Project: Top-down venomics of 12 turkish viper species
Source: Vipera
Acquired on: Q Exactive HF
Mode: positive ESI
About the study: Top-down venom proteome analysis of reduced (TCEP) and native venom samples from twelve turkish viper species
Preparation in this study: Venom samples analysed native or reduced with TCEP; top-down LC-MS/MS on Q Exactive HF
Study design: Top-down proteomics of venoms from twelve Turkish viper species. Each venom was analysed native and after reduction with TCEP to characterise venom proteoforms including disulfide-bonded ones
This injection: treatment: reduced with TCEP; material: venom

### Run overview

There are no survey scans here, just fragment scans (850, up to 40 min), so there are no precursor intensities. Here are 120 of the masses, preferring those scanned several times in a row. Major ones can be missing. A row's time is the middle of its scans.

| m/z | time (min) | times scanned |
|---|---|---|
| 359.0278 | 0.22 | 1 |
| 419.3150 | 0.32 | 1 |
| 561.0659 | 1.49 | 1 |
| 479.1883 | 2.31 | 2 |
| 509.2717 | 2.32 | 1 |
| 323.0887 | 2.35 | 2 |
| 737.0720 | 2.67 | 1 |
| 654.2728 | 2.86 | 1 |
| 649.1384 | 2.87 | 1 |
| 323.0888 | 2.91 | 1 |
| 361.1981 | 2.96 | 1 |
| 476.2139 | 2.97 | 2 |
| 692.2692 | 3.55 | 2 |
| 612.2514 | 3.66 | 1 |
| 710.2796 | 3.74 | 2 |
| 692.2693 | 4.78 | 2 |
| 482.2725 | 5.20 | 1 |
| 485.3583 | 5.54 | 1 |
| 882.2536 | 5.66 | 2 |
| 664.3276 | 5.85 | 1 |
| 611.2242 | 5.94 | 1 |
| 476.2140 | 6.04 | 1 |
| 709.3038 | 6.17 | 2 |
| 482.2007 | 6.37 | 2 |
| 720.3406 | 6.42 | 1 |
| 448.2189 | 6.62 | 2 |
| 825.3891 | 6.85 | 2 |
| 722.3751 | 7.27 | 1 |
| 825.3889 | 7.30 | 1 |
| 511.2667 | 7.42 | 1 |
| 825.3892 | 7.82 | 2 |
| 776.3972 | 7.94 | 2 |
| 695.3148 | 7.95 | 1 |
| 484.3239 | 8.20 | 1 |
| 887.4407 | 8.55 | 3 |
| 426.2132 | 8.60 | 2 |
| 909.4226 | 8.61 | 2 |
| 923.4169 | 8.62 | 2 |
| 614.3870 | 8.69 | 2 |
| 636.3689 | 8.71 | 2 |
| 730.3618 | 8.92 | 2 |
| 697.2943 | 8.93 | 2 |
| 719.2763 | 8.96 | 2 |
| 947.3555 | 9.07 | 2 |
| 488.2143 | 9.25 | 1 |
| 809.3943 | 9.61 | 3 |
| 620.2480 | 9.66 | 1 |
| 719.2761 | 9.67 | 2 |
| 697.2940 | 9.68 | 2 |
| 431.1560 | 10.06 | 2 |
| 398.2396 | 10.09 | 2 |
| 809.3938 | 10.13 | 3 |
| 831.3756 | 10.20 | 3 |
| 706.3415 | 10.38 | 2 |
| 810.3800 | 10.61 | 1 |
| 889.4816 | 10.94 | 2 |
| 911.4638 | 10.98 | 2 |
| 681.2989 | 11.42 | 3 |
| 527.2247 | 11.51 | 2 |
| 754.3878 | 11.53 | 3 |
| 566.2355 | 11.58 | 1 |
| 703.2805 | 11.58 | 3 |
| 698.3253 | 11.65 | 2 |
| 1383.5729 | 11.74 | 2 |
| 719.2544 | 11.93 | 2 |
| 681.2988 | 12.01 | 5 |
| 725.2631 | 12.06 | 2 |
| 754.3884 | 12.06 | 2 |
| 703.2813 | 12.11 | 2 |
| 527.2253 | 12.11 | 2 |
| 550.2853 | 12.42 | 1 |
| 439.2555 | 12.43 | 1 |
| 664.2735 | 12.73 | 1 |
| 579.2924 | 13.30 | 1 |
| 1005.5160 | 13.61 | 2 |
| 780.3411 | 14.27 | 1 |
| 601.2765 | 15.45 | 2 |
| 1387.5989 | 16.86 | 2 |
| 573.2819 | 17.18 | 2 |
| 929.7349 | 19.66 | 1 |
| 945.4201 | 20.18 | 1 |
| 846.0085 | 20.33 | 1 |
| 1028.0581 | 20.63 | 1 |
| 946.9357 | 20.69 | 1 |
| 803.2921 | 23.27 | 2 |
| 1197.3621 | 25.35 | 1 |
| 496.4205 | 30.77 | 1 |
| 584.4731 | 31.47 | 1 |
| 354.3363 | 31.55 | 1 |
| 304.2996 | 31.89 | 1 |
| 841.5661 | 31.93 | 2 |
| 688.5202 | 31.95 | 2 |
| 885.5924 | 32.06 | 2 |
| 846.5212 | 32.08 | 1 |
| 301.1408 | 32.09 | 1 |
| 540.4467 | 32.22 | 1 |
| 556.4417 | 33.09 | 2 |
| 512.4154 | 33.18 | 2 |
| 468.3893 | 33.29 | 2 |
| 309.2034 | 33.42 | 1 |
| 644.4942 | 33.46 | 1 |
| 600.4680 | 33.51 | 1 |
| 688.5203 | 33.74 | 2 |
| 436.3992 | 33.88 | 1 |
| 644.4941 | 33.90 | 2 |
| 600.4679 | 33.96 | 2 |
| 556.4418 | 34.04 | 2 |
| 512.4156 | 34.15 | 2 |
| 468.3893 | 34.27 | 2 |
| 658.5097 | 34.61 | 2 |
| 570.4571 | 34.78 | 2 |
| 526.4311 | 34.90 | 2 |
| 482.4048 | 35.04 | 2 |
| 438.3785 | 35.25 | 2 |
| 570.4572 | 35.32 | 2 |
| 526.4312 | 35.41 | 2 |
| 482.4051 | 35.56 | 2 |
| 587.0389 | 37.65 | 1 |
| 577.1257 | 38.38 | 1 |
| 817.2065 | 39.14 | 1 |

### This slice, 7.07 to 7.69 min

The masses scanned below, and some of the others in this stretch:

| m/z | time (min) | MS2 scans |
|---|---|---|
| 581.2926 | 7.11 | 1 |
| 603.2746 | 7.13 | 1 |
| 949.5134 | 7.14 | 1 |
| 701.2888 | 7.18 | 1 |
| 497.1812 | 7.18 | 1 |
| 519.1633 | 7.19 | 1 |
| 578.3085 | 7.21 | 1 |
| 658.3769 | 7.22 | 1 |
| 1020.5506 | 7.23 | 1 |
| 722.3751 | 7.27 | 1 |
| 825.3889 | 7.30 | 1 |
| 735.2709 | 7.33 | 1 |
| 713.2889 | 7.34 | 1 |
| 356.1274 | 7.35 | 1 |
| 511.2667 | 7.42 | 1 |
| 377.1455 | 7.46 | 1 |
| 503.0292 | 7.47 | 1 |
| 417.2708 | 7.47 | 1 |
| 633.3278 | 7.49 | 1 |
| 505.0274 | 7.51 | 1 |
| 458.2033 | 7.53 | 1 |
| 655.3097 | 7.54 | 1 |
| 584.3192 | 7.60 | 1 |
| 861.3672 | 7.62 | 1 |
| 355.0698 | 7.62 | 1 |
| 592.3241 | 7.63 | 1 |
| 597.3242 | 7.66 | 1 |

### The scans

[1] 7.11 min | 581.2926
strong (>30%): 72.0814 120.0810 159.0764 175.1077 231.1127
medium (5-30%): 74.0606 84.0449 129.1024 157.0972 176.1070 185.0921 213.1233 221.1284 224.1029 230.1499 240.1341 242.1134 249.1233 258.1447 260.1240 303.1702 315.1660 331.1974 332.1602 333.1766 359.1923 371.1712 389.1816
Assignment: By mass alone: 159.0764 C6H11N2O3+, 129.1024 C6H13N2O+, 120.0810 C8H10N+, 84.0449 C4H6NO+, 74.0606 C3H8NO+, 72.0814 C4H10N+. Candidate ion formulas, none certain: C26H41N6O9+, score 0.11. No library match.

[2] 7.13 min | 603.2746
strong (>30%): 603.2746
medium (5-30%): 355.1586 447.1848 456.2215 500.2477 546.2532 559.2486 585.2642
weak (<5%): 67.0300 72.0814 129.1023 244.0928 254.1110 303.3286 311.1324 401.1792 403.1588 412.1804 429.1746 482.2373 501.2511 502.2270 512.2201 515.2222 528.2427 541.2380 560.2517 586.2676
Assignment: Best ion formula, uncertain: C26H40N6NaO9+. Confidence 0.63.
Peaks: 603.2746 precursor; 585.2642 C26H38N6NaO8+ (H2O lost); 559.2486 C24H36N6NaO8+ (C2H4O lost); 546.2532 C24H37N5NaO8+ (C2H3NO lost); 541.2380 C24H34N6NaO7+ (C2H6O2 lost); 528.2427 C24H35N5NaO7+ (C2H5NO2 lost); 515.2222 C22H32N6NaO7+ (C4H8O2 lost); 502.2270 C22H33N5NaO7+; 500.2477 C23H35N5NaO6+; 412.1804 C15H27N5NaO7+; 244.0928 C9H14N3O5+; 129.1023 C6H13N2O+; 72.0814 C4H10N+; 67.0300 C3H3N2+

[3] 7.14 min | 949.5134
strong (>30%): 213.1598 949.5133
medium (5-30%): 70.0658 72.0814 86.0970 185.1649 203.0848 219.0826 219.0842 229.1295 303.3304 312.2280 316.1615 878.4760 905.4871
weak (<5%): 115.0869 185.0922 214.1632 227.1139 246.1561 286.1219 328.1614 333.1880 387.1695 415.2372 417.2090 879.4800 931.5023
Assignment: By mass alone: 115.0869 C5H11N2O+, 86.0970 C5H12N+, 72.0814 C4H10N+, 70.0658 C4H8N+. Formula: undetermined. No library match.

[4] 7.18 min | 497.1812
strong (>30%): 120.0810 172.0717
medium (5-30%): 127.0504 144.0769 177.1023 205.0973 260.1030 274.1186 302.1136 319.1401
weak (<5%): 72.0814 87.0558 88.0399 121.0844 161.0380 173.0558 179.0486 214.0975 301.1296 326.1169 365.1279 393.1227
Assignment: By mass alone: 172.0717 C6H10N3O3+, 144.0769 C5H10N3O2+, 127.0504 C5H7N2O2+, 120.0810 C8H10N+. Candidate ion formulas, none certain: C28H25N4O5+, score 0.09. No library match.

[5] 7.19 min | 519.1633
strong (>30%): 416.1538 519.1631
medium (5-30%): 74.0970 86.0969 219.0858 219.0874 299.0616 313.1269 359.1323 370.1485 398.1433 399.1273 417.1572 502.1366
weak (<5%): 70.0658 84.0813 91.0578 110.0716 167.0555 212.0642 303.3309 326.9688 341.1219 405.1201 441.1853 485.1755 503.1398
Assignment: Best ion formula, uncertain: C20H28N6NaO7S+. Confidence 0.58.
Peaks: 519.1631 precursor; 502.1366 C20H25N5NaO7S+ (NH3 lost); 416.1538 C17H23N5NaO6+; 399.1273 C17H20N4NaO6+; 398.1433 C17H21N5NaO5+; 370.1485 C16H21N5NaO4+; 219.0858 C8H12N4NaO2+; 167.0555 C5H11O6+; 86.0969 C5H12N+; 74.0970 C4H12N+; 70.0658 C4H8N+

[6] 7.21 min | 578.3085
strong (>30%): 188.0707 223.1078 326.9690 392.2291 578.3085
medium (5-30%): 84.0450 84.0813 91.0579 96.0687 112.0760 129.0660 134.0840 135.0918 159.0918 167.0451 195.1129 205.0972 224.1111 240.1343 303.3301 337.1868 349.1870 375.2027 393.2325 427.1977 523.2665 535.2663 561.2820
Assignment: By mass alone: 159.0918 C10H11N2+, 135.0918 C8H11N2+, 129.0660 C5H9N2O2+, 112.0760 C6H10NO+, 84.0813 C5H10N+, 84.0450 C4H6NO+. Candidate ion formulas, none certain: C30H48N3O4S2+, score 0.27; C29H44N3O9+, score 0.15. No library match.

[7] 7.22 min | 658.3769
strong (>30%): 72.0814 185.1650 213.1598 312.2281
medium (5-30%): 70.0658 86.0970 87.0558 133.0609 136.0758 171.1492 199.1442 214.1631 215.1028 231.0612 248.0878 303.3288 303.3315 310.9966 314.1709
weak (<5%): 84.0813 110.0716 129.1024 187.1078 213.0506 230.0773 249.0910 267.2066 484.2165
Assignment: By mass alone: 87.0558 C3H7N2O+, 86.0970 C5H12N+, 72.0814 C4H10N+, 70.0658 C4H8N+. Formula: undetermined. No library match.

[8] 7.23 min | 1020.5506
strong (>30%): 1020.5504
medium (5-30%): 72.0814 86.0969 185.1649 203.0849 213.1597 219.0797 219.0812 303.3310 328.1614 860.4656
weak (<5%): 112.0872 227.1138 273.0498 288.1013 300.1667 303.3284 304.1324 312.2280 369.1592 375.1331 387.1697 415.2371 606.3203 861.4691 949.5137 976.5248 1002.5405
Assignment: Precursor loses H2O to 1002.5405. By mass alone: 112.0872 C5H10N3+, 86.0969 C5H12N+, 72.0814 C4H10N+. Formula: undetermined. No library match.

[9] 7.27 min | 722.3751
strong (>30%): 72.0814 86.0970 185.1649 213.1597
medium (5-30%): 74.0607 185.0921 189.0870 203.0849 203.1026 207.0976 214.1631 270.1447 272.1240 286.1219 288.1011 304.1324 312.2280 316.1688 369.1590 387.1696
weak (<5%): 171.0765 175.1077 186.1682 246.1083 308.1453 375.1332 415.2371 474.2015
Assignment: By mass alone: 86.0970 C5H12N+, 74.0607 C3H8NO+, 72.0814 C4H10N+. Formula: undetermined. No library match.

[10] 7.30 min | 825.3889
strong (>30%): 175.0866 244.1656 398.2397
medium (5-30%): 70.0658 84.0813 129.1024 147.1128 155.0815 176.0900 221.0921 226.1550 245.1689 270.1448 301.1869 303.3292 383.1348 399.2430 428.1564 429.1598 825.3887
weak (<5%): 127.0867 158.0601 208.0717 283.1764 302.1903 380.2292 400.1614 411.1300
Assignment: Best ion formula, uncertain: C38H53N10O11+. Confidence 0.82.
Peaks: 825.3887 precursor; 301.1869 C13H25N4O4+; 270.1448 C12H20N3O4+; 244.1656 C11H22N3O3+; 226.1550 C11H20N3O2+; 221.0921 C11H13N2O3+; 175.0866 C10H11N2O+; 158.0601 C10H8NO+; 155.0815 C7H11N2O2+; 147.1128 C6H15N2O2+; 129.1024 C6H13N2O+; 84.0813 C5H10N+; 70.0658 C4H8N+

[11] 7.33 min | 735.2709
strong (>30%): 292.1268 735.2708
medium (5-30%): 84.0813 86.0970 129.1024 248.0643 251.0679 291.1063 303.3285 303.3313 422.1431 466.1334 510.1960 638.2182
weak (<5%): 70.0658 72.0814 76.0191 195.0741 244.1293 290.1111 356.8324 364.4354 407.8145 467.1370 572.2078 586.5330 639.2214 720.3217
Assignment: By mass alone: 129.1024 C6H13N2O+, 86.0970 C5H12N+, 84.0813 C5H10N+, 72.0814 C4H10N+, 70.0658 C4H8N+. Formula: undetermined. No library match.

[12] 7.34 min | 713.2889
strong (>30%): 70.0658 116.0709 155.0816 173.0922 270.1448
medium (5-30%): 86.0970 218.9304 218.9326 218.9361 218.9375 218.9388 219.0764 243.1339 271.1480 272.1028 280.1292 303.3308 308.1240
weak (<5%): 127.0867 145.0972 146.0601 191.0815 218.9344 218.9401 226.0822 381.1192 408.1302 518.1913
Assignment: By mass alone: 173.0922 C7H13N2O3+, 116.0709 C5H10NO2+, 86.0970 C5H12N+, 70.0658 C4H8N+. Formula: undetermined. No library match.

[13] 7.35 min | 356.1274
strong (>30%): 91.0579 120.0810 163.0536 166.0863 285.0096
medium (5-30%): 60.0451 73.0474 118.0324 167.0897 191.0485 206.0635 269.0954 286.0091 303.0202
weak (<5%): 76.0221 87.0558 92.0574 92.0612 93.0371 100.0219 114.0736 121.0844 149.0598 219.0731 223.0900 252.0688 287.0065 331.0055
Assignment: Tentatively Ser-Cys-Phe, NC(CO)C(=O)NC(CS)C(=O)NC(Cc1ccccc1)C(=O)O or a related isomer (C15H21N3O5S, [M+H]+). Confidence 0.51.
Peaks: 269.0954 C12H17N2O3S+ (C3H5NO2 lost); 252.0688 C12H14NO3S+; 206.0635 C11H12NOS+; 191.0485 C6H11N2O3S+; 166.0863 C9H12NO2+; 163.0536 C5H11N2O2S+; 120.0810 C8H10N+; 118.0324 C4H8NOS+; 91.0579 C4H11S+; 87.0558 C3H7N2O+; 76.0221 C2H6NS+; 60.0451 C2H6NO+

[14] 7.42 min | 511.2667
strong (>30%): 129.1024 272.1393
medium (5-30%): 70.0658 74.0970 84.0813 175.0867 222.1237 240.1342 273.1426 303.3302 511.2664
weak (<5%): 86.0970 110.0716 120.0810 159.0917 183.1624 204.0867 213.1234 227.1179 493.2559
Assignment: By mass alone: 129.1024 C6H13N2O+, 84.0813 C5H10N+, 74.0970 C4H12N+, 70.0658 C4H8N+. Candidate ion formulas, none certain: C26H35N6O5+, score 0.11. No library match.

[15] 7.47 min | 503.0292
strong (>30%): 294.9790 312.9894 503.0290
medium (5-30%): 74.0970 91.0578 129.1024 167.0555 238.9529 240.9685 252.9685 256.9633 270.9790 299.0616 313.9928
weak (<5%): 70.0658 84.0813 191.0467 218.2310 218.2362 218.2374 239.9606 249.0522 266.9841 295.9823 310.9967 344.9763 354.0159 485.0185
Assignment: By mass alone: 129.1024 C6H13N2O+, 74.0970 C4H12N+. Formula: undetermined. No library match.

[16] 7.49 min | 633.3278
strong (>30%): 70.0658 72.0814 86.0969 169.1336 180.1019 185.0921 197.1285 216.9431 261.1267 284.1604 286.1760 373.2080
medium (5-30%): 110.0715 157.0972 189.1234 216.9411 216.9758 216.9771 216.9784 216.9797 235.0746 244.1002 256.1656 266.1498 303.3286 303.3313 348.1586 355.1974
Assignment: By mass alone: 110.0715 C5H8N3+, 86.0969 C5H12N+, 72.0814 C4H10N+, 70.0658 C4H8N+. Formula: undetermined. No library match.

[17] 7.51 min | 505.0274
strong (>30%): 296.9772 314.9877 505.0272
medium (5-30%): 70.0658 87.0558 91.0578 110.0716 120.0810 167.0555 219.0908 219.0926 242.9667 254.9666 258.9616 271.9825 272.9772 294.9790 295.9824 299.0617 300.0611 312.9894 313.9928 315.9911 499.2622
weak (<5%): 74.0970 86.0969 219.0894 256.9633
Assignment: By mass alone: 120.0810 C8H10N+, 110.0716 C5H8N3+, 87.0558 C3H7N2O+, 70.0658 C4H8N+. Formula: undetermined. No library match.

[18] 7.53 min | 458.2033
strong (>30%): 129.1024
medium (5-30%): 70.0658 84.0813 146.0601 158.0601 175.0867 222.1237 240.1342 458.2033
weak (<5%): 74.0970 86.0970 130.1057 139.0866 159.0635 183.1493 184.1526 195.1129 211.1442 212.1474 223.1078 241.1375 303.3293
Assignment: By mass alone: 129.1024 C6H13N2O+, 84.0813 C5H10N+, 70.0658 C4H8N+. Candidate ion formulas, none certain: C22H28N5O6+, score 0.32. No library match.

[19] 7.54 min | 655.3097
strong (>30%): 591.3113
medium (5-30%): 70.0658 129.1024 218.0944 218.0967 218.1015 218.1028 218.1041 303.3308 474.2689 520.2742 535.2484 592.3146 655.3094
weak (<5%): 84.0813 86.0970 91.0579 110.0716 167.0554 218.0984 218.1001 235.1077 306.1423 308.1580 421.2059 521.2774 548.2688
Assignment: Best ion formula, uncertain: C27H48N6NaO9S+. Confidence 0.57.
Peaks: 655.3094 precursor; 591.3113 C26H44N6NaO8+ (CH4OS lost); 548.2688 C24H39N5NaO8+; 520.2742 C23H39N5NaO7+; 218.1041 C10H12N5O+; 218.1015 C8H13N5NaO+; 218.0984 C11H17NNaS+; 129.1024 C6H13N2O+; 110.0716 C5H8N3+; 70.0658 C4H8N+

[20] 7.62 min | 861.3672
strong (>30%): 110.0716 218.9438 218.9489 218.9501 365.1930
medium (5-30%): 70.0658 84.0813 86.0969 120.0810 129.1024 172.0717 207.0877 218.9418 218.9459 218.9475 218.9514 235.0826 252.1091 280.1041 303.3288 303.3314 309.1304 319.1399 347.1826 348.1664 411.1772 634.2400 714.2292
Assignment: By mass alone: 172.0717 C6H10N3O3+, 129.1024 C6H13N2O+, 120.0810 C8H10N+, 110.0716 C5H8N3+, 86.0969 C5H12N+, 84.0813 C5H10N+, 70.0658 C4H8N+. Formula: undetermined. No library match.

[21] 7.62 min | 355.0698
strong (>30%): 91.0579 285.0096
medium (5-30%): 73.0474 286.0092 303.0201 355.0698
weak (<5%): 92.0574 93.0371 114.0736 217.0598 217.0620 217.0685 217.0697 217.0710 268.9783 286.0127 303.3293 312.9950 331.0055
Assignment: Reads as siloxane background ion. Confidence 0.95.

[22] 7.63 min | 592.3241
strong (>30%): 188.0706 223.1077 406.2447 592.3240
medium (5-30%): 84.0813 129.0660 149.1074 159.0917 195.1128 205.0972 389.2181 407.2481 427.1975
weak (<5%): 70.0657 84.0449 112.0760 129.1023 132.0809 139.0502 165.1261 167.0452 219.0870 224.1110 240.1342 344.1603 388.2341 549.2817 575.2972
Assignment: By mass alone: 159.0917 C10H11N2+, 149.1074 C9H13N2+, 129.0660 C5H9N2O2+, 84.0813 C5H10N+, 84.0449 C4H6NO+. Candidate ion formulas, none certain: C31H50N3O4S2+, score 0.15; C31H42N7O5+, score 0.09. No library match.

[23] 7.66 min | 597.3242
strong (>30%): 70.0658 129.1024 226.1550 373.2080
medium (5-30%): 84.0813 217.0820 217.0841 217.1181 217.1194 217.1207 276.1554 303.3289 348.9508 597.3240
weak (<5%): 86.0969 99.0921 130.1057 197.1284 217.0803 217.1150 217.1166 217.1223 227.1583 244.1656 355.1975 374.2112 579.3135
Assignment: By mass alone: 129.1024 C6H13N2O+, 84.0813 C5H10N+, 70.0658 C4H8N+. Candidate ion formulas, none certain: C27H45N6O9+, score 0.36. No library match.

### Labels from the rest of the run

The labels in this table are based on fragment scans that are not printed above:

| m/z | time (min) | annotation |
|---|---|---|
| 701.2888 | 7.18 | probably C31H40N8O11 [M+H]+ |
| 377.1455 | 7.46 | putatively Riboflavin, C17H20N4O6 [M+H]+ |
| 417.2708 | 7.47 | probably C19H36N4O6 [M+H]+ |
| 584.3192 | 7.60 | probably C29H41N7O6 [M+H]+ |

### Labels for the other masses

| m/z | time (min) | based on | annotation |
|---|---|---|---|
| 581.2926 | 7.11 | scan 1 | unknown |
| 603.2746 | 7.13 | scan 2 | tentatively C26H40N6NaO9+ |
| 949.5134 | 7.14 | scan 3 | unknown |
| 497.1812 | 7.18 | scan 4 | unknown |
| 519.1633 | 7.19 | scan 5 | tentatively C20H28N6NaO7S+ |
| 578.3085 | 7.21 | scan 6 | unknown |
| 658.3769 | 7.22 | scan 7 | unknown |
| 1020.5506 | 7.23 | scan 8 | unknown |
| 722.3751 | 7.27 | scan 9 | unknown |
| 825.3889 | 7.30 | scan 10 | tentatively C38H53N10O11+ |
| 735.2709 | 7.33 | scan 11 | unknown |
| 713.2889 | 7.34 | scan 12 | unknown |
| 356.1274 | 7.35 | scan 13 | tentatively Ser-Cys-Phe or an isomer, C15H21N3O5S [M+H]+ |
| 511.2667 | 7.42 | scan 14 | unknown |
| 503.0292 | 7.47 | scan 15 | unknown |
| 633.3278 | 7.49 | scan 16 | unknown |
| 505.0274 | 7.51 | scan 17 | unknown |
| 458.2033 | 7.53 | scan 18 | unknown |
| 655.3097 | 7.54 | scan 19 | tentatively C27H48N6NaO9S+ |
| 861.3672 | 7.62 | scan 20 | unknown |
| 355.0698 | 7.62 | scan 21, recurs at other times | probably a siloxane background ion (perhaps background, or a peak's tail) |
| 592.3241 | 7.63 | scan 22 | unknown |
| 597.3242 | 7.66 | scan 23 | unknown |